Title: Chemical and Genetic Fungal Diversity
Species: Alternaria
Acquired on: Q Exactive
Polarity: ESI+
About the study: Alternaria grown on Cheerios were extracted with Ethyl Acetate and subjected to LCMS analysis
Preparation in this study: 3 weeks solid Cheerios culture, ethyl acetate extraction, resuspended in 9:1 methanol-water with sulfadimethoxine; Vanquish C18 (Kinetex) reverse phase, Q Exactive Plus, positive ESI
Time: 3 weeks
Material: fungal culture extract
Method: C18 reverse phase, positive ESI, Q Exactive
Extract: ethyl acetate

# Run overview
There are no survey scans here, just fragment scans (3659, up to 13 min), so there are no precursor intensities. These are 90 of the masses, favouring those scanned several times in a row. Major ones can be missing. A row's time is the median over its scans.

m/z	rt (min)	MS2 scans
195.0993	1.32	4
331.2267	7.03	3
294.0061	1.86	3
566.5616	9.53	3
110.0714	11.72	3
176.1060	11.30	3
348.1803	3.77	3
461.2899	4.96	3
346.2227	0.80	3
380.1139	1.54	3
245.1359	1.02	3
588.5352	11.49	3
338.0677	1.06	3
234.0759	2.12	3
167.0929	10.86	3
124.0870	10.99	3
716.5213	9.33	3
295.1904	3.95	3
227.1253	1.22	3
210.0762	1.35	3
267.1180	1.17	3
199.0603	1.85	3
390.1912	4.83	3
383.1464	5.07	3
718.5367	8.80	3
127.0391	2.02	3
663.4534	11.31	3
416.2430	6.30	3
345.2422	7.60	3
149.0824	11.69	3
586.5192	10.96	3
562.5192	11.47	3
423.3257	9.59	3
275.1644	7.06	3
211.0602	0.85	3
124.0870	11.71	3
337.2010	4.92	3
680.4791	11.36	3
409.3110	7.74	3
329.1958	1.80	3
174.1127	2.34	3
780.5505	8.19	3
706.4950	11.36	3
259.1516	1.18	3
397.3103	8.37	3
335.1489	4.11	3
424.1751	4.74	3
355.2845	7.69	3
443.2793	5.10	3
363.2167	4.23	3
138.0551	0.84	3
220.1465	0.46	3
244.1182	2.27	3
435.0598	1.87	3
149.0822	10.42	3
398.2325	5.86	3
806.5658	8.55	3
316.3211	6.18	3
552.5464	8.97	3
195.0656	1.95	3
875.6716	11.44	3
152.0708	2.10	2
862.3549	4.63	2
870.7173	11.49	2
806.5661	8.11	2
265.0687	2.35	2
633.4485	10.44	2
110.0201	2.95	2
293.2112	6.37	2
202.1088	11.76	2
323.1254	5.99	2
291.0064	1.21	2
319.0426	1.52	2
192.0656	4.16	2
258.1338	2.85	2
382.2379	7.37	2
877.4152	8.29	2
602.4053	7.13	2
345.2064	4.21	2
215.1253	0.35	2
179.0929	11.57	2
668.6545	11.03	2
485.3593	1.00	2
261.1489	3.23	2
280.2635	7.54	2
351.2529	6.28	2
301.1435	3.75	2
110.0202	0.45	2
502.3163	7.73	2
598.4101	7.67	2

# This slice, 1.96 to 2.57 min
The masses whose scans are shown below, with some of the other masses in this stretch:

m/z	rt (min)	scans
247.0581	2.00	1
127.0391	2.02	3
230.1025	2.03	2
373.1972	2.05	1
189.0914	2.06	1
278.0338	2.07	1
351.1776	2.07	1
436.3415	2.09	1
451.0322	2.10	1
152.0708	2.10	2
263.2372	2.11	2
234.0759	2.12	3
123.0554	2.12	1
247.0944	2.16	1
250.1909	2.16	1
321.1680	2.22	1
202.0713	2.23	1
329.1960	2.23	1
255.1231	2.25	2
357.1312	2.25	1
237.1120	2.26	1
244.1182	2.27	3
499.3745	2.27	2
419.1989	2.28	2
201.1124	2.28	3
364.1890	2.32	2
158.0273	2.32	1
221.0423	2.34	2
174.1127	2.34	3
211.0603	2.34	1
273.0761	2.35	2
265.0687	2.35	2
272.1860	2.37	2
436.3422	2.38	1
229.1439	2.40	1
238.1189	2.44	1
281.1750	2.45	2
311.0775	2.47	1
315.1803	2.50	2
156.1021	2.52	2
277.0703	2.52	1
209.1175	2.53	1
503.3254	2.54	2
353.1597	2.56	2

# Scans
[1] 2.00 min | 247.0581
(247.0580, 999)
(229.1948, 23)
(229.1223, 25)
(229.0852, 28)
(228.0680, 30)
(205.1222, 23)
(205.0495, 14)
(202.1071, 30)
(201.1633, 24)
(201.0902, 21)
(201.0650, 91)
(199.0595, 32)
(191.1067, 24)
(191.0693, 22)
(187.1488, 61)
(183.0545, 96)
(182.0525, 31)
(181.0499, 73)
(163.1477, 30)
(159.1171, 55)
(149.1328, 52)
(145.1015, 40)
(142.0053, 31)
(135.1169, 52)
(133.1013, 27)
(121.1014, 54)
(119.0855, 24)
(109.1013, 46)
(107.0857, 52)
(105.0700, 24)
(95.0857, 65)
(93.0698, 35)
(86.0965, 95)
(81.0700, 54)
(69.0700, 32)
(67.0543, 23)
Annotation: Low-mass fragments fit 119.0855 C9H11+, 107.0857 C8H11+, 105.0700 C8H9+, 95.0857 C7H11+, 93.0698 C7H9+, 86.0965 C5H12N+, 81.0700 C6H9+, 69.0700 C5H9+, 67.0543 C5H7+. Possible markers: 86.0965 (leucine or isoleucine immonium).

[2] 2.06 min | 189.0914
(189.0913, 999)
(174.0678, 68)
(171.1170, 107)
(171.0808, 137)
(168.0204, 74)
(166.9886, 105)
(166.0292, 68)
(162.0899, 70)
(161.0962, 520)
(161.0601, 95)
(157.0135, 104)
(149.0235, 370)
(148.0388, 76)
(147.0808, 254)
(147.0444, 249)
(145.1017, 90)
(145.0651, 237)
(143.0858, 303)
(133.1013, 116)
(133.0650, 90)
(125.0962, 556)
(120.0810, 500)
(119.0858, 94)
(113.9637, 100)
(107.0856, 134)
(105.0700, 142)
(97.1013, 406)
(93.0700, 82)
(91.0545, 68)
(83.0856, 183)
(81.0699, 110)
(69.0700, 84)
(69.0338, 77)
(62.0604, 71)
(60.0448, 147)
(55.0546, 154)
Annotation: Losses from the precursor: CO to 161.0962, C2H2O to 147.0808, C3H6 to 147.0444, CH2O2 to 143.0858. Low-mass fragments fit 145.1017 C11H13+, 143.0858 C11H11+, 133.1013 C10H13+, 125.0962 C8H13O+, 120.0810 C8H10N+, 119.0858 C9H11+, 107.0856 C8H11+, 105.0700 C8H9+, 93.0700 C7H9+, 91.0545 C7H7+, 83.0856 C6H11+, 81.0699 C6H9+, 69.0700 C5H9+, 69.0338 C4H5O+, 55.0546 C4H7+. Possible markers: 120.0810 (phenylalanine immonium).

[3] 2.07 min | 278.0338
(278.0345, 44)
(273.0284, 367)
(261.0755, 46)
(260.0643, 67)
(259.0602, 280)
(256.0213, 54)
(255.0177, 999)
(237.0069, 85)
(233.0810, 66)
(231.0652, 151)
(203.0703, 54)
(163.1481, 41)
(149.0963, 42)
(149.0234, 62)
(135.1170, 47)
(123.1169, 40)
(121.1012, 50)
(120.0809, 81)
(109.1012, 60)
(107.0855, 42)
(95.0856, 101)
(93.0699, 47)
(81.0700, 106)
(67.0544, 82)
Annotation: Low-mass fragments fit 120.0809 C8H10N+, 95.0856 C7H11+, 81.0700 C6H9+, 67.0544 C5H7+.

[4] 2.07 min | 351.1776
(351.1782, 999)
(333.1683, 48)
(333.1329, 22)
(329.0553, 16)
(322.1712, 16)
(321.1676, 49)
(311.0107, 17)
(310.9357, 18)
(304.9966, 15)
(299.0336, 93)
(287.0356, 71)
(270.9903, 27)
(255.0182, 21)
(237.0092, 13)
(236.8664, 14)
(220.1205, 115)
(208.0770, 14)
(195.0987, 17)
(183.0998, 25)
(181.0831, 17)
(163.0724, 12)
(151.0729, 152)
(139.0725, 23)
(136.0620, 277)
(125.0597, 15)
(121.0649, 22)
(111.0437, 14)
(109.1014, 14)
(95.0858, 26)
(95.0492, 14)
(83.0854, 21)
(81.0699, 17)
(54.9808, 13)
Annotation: Composition C17H28NaO6+; not identified further. Another ion of the same compound would help confirm this.

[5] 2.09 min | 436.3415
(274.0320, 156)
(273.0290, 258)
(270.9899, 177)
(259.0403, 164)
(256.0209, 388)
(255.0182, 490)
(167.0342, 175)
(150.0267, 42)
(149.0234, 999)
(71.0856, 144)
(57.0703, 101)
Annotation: Tentatively Diisononyl phthalate, CC(C)CCCCCCOC(=O)c1ccccc1C(=O)OCCCCCCC(C)C or a related isomer (C26H42O4, [M+NH4]+). Some main peaks are unassigned, so the spectrum may be mixed.

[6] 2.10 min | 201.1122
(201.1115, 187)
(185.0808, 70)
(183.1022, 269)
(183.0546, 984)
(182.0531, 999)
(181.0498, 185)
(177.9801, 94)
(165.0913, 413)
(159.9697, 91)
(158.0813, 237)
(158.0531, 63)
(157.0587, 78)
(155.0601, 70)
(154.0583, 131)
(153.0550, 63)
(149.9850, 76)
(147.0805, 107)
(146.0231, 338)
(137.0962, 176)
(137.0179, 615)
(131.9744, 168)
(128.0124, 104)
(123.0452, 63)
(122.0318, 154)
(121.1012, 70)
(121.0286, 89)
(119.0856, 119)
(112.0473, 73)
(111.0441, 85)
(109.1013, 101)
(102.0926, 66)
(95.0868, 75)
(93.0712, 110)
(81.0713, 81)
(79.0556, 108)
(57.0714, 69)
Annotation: Composition C10H17O4+; not identified further. This scan alone may not settle the call. Some main peaks are unassigned, so the spectrum may be mixed.

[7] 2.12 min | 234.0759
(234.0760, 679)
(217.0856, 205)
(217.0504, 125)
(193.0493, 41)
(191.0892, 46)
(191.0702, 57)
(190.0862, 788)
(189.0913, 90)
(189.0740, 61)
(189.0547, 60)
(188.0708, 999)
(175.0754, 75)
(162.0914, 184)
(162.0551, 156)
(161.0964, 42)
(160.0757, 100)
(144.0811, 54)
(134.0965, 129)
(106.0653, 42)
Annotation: Composition C12H12NO4+; not identified further. This scan alone may not settle the call. Estimated probability 0.92.
Fragment ions:
  106.0653 C7H8N+ (loss of C5H4O4)
  134.0965 C9H12N+ (loss of C3O4)
  144.0811 C10H10N+ (loss of C2H2O4)
  160.0757 C10H10NO+ (loss of C2H2O3)
  162.0551 C9H8NO2+ (loss of C3H4O2)
  162.0914 C10H12NO+ (loss of C2O3)
  175.0754 C11H11O2+ (loss of CHNO2)
  188.0708 C11H10NO2+ (loss of CH2O2)
  189.0547 C11H9O3+ (loss of CH3NO)
  190.0862 C11H12NO2+ (loss of CO2)
  191.0702 C11H11O3+ (loss of HNCO)
  193.0493 C10H9O4+ (loss of C2H3N)
  217.0504 C12H9O4+ (loss of NH3)
  234.0760 C12H12NO4+ (precursor)

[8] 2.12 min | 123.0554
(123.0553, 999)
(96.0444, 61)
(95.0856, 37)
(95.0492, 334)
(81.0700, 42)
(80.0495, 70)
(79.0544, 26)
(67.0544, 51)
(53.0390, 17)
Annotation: Composition C6H7N2O+; not identified further.

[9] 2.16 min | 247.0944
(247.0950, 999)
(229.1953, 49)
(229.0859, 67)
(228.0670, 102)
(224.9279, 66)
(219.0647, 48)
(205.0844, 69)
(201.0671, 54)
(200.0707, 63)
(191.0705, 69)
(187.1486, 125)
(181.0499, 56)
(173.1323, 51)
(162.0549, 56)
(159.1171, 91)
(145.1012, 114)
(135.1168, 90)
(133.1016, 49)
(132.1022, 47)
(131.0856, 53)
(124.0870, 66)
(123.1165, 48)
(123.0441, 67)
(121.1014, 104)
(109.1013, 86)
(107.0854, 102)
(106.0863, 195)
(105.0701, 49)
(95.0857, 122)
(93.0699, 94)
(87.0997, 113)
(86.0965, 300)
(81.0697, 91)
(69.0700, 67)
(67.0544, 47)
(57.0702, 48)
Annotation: Losses from the precursor: C2H2O to 205.0844. Low-mass fragments fit 145.1012 C11H13+, 135.1168 C10H15+, 133.1016 C10H13+, 132.1022 C6H14NO2+, 131.0856 C10H11+, 124.0870 C6H10N3+, 123.1165 C9H15+, 123.0441 C7H7O2+, 121.1014 C9H13+, 109.1013 C8H13+, 107.0854 C8H11+, 106.0863 C4H12NO2+, 105.0701 C8H9+, 95.0857 C7H11+, 93.0699 C7H9+, 86.0965 C5H12N+, 81.0697 C6H9+, 69.0700 C5H9+, 67.0544 C5H7+, 57.0702 C4H9+. Possible markers: 86.0965 (leucine or isoleucine immonium).

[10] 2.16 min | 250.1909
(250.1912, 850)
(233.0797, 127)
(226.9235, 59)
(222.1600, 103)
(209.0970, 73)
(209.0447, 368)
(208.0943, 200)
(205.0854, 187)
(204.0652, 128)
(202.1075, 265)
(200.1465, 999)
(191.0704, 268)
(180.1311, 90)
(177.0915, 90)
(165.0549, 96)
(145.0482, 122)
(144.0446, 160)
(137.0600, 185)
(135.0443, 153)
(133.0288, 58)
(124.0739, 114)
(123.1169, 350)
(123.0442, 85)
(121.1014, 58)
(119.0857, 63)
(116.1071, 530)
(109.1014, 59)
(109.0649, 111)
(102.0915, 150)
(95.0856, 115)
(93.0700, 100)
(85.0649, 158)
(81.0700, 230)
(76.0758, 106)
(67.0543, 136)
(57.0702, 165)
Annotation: Losses from the precursor: C2H4 to 222.1600. Low-mass fragments fit 123.1169 C9H15+, 121.1014 C9H13+, 119.0857 C9H11+, 116.1071 C6H14NO+, 109.1014 C8H13+, 109.0649 C7H9O+, 102.0915 C5H12NO+, 95.0856 C7H11+, 93.0700 C7H9+, 85.0649 C5H9O+, 81.0700 C6H9+, 76.0758 C3H10NO+, 67.0543 C5H7+, 57.0702 C4H9+.

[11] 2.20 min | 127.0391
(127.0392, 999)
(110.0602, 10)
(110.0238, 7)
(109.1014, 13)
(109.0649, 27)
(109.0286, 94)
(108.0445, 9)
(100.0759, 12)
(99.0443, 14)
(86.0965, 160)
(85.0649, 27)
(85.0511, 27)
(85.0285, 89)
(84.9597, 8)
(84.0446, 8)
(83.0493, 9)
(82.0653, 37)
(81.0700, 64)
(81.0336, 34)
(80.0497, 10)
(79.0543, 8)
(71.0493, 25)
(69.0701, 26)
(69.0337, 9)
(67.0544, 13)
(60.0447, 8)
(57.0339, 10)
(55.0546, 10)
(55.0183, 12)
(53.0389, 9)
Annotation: Losses from the precursor: H2O to 109.0286, C2H2O to 85.0285, CH2O2 to 81.0336. Low-mass fragments fit 109.0286 C6H5O2+, 99.0443 C5H7O2+, 85.0285 C4H5O2+, 83.0493 C5H7O+, 81.0336 C5H5O+, 71.0493 C4H7O+, 69.0337 C4H5O+, 67.0544 C5H7+, 57.0339 C3H5O+, 55.0546 C4H7+, 55.0183 C3H3O+, 53.0389 C4H5+.

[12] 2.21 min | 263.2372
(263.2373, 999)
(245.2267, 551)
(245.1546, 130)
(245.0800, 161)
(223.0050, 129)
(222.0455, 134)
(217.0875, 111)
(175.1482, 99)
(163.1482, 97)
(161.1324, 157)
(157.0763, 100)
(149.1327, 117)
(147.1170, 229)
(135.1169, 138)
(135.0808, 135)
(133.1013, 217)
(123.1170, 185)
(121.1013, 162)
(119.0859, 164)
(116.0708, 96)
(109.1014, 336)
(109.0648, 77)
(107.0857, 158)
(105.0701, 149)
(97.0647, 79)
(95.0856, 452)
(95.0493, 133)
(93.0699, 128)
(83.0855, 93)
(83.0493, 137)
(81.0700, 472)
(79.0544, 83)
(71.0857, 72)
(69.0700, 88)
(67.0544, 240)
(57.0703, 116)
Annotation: Losses from the precursor: H2O to 245.2267. Low-mass fragments fit 163.1482 C12H19+, 161.1324 C12H17+, 149.1327 C11H17+, 147.1170 C11H15+, 135.1169 C10H15+, 135.0808 C9H11O+, 133.1013 C10H13+, 123.1170 C9H15+, 121.1013 C9H13+, 119.0859 C9H11+, 109.1014 C8H13+, 109.0648 C7H9O+, 107.0857 C8H11+, 105.0701 C8H9+, 97.0647 C6H9O+, 95.0856 C7H11+, 95.0493 C6H7O+, 93.0699 C7H9+, 83.0855 C6H11+, 83.0493 C5H7O+, 81.0700 C6H9+, 79.0544 C6H7+, 71.0857 C5H11+, 69.0700 C5H9+, 67.0544 C5H7+, 57.0703 C4H9+.

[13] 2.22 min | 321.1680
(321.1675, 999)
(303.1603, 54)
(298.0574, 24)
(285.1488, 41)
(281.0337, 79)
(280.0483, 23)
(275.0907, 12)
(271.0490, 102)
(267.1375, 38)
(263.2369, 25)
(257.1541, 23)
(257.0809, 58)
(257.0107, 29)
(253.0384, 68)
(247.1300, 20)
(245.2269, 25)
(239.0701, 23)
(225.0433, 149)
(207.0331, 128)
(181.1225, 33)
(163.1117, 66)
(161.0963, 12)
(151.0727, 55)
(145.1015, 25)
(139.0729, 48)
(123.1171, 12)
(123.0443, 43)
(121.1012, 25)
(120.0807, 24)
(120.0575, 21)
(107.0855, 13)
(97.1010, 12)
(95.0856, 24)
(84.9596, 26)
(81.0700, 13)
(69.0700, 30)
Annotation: Losses from the precursor: 3 H2O to 267.1375. Low-mass fragments fit 163.1117 C11H15O+, 145.1015 C11H13+, 123.1171 C9H15+, 123.0443 C7H7O2+, 121.1012 C9H13+, 120.0807 C8H10N+, 107.0855 C8H11+, 97.1010 C7H13+, 95.0856 C7H11+, 81.0700 C6H9+, 69.0700 C5H9+. Possible markers: 120.0807 (phenylalanine immonium).

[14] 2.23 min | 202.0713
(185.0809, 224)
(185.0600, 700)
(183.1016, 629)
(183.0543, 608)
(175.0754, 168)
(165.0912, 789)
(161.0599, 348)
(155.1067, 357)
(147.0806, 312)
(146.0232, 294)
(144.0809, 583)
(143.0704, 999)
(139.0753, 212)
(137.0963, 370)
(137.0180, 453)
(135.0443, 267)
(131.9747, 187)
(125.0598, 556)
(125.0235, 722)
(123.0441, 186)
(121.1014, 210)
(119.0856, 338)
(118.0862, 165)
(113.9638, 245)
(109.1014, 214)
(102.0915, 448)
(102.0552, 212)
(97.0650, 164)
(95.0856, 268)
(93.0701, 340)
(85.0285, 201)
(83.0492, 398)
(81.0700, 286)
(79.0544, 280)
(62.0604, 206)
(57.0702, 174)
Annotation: Ion formula probably C8H12NO5+. This scan alone may not settle the call.

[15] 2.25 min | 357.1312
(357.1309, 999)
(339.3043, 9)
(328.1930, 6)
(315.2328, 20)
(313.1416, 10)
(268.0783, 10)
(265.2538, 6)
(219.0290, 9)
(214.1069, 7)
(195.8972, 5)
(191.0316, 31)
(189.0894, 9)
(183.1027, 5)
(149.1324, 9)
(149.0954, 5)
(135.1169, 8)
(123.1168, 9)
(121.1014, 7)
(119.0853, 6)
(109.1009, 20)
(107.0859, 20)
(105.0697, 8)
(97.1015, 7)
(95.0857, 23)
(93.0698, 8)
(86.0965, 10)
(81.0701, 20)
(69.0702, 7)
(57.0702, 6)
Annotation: Losses from the precursor: CO2 to 313.1416. Low-mass fragments fit 149.1324 C11H17+, 135.1169 C10H15+, 123.1168 C9H15+, 121.1014 C9H13+, 119.0853 C9H11+, 109.1009 C8H13+, 107.0859 C8H11+, 105.0697 C8H9+, 97.1015 C7H13+, 95.0857 C7H11+, 93.0698 C7H9+, 86.0965 C5H12N+, 81.0701 C6H9+, 69.0702 C5H9+, 57.0702 C4H9+. Possible markers: 86.0965 (leucine or isoleucine immonium).

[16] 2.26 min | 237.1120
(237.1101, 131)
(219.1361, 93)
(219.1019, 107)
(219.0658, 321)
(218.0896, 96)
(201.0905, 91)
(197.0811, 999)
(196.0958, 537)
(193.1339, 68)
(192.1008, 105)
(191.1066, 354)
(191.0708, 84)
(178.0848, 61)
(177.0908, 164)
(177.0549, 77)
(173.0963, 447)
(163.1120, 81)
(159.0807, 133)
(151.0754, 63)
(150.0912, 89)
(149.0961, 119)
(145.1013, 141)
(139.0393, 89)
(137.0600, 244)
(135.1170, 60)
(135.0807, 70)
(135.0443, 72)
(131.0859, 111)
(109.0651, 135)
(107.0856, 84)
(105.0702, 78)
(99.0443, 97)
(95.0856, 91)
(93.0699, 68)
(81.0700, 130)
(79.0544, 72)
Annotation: Likely formula C13H16O4 ([M+H]+, ion C13H17O4+). Estimated probability 0.82.
Fragment ions:
  79.0544 C6H7+ (loss of C7H10O4)
  81.0700 C6H9+ (loss of C7H8O4)
  93.0699 C7H9+ (loss of C6H8O4)
  95.0856 C7H11+ (loss of C6H6O4)
  99.0443 C5H7O2+ (loss of C8H10O2)
  105.0702 C8H9+ (loss of C5H8O4)
  107.0856 C8H11+ (loss of C5H6O4)
  109.0651 C7H9O+ (loss of C6H8O3)
  131.0859 C10H11+ (loss of C3H6O4)
  135.0443 C8H7O2+ (loss of C5H10O2)
  135.0807 C9H11O+ (loss of C4H6O3)
  135.1170 C10H15+ (loss of C3H2O4)
  137.0600 C8H9O2+ (loss of C5H8O2)
  139.0393 C7H7O3+ (loss of C6H10O)
  145.1013 C11H13+ (loss of C2H4O4)
  149.0961 C10H13O+ (loss of C3H4O3)
  151.0754 C9H11O2+ (loss of C4H6O2)
  159.0807 C11H11O+ (loss of C2H6O3)
  163.1120 C11H15O+ (loss of C2H2O3)
  173.0963 C12H13O+ (loss of CH2O2 + H2O)
  177.0549 C10H9O3+ (loss of C3H8O)
  177.0908 C11H13O2+ (loss of C2H4O2)
  191.0708 C11H11O3+ (loss of C2H6O)
  191.1066 C12H15O2+ (loss of CH2O2)
  197.0811 C10H13O4+ (loss of C3H4)
  201.0905 C13H13O2+ (loss of 2 H2O)
  219.1019 C13H15O3+ (loss of H2O)
  237.1101 C13H17O4+ (precursor)

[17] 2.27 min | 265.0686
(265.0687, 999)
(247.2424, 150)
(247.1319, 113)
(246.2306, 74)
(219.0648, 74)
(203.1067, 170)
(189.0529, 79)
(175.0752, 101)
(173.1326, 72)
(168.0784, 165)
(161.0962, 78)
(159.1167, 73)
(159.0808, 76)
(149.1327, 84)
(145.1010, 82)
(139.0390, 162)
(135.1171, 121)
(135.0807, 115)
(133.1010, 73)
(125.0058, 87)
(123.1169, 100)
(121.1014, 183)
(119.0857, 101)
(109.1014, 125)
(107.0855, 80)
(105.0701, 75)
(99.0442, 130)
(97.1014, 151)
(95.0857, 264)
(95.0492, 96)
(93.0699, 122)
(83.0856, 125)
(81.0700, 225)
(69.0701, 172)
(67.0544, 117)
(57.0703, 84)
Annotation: Likely formula C11H14O6 ([M+Na]+, ion C11H14NaO6+). Estimated probability 0.79.
Fragment ions:
  57.0703 C4H9+
  67.0544 C5H7+ (loss of C6H7NaO6)
  69.0701 C5H9+ (loss of C6H5NaO6)
  81.0700 C6H9+ (loss of C5H5NaO6)
  83.0856 C6H11+ (loss of C5H3NaO6)
  93.0699 C7H9+ (loss of C4H5NaO6)
  95.0492 C6H7O+ (loss of C5H7NaO5)
  95.0857 C7H11+ (loss of C4H3NaO6)
  97.1014 C7H13+ (loss of C4HNaO6)
  99.0442 C5H7O2+ (loss of C6H7NaO4)
  105.0701 C8H9+ (loss of C3H5NaO6)
  107.0855 C8H11+ (loss of C3H3NaO6)
  109.1014 C8H13+ (loss of C3HNaO6)
  119.0857 C9H11+ (loss of C2H3NaO6)
  135.0807 C9H11O+ (loss of C2H3NaO5)
  139.0390 C7H7O3+ (loss of C4H7NaO3)
  168.0784 C9H12O3+•
  189.0529 C9H10NaO3+ (loss of C2H4O3)
  265.0687 C11H14NaO6+ (precursor)

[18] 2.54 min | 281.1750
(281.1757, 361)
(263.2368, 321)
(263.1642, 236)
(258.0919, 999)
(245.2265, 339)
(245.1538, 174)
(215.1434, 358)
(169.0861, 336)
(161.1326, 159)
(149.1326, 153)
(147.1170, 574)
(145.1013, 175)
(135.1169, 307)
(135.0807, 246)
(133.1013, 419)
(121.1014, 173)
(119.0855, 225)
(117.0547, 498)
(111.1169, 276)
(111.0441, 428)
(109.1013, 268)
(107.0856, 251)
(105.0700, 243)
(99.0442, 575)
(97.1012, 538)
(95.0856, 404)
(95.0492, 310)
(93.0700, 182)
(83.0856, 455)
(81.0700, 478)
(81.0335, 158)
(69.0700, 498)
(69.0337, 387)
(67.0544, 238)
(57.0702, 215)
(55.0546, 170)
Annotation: Composition C16H25O4+; not identified further. Estimated probability 1.00.
Fragment ions:
  55.0546 C4H7+
  57.0702 C4H9+
  67.0544 C5H7+
  69.0337 C4H5O+
  69.0700 C5H9+
  81.0335 C5H5O+
  81.0700 C6H9+
  83.0856 C6H11+ (loss of C10H14O4)
  93.0700 C7H9+ (loss of C9H16O4)
  95.0492 C6H7O+ (loss of C10H18O3)
  95.0856 C7H11+ (loss of C9H14O4)
  97.1012 C7H13+ (loss of C9H12O4)
  99.0442 C5H7O2+ (loss of C11H18O2)
  105.0700 C8H9+ (loss of C8H16O4)
  107.0856 C8H11+ (loss of C8H14O4)
  109.1013 C8H13+ (loss of C8H12O4)
  111.0441 C6H7O2+ (loss of C10H18O2)
  111.1169 C8H15+ (loss of C8H10O4)
  117.0547 C5H9O3+ (loss of C11H16O)
  119.0855 C9H11+ (loss of C7H14O4)
  121.1014 C9H13+ (loss of C7H12O4)
  133.1013 C10H13+ (loss of C6H12O4)
  135.0807 C9H11O+ (loss of C7H14O3)
  135.1169 C10H15+ (loss of C6H10O4)
  145.1013 C11H13+ (loss of C5H12O4)
  147.1170 C11H15+ (loss of C5H10O4)
  149.1326 C11H17+ (loss of C5H8O4)
  161.1326 C12H17+ (loss of C4H8O4)
  169.0861 C9H13O3+ (loss of C7H12O)
  215.1434 C15H19O+
  245.1538 C16H21O2+ (loss of 2 H2O)
  263.1642 C16H23O3+ (loss of H2O)
  281.1757 C16H25O4+ (precursor)

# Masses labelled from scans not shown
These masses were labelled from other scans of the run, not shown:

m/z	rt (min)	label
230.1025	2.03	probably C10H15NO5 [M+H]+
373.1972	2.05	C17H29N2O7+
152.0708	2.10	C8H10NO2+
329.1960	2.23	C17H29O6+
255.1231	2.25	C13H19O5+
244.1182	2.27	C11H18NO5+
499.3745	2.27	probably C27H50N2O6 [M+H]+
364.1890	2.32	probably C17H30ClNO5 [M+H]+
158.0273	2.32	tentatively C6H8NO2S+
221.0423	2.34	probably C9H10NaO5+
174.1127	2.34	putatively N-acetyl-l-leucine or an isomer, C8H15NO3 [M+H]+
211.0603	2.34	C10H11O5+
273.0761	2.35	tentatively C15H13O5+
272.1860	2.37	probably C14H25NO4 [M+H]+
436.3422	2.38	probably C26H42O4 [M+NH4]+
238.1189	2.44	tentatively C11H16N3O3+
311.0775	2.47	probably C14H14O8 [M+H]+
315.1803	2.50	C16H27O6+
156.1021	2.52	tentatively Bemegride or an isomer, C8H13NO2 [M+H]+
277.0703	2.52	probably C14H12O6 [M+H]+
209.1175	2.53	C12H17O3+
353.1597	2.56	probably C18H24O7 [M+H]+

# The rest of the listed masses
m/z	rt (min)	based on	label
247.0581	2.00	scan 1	no label
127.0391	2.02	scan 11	no label
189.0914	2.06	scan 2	no label
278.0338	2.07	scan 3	no label
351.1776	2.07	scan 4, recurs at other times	probably C17H28NaO6+ (perhaps background, or a peak's tail)
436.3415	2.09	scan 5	tentatively Diisononyl phthalate or an isomer, C26H42O4 [M+NH4]+ (the spectrum may be mixed), usually a lab contaminant
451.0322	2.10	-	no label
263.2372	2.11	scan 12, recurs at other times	no label (perhaps background, or a peak's tail)
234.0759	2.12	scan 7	probably C12H12NO4+
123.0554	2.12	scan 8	probably C6H7N2O+
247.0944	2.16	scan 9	no label
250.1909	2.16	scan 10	no label
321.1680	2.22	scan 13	no label
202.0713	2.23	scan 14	tentatively C8H12NO5+
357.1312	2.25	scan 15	no label
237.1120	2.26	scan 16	probably C13H16O4 [M+H]+
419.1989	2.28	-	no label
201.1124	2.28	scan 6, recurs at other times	probably C10H17O4+ (the spectrum may be mixed) (perhaps background, or a peak's tail)
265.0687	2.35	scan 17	probably C11H14O6 [M+Na]+
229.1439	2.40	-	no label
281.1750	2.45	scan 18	C16H25O4+
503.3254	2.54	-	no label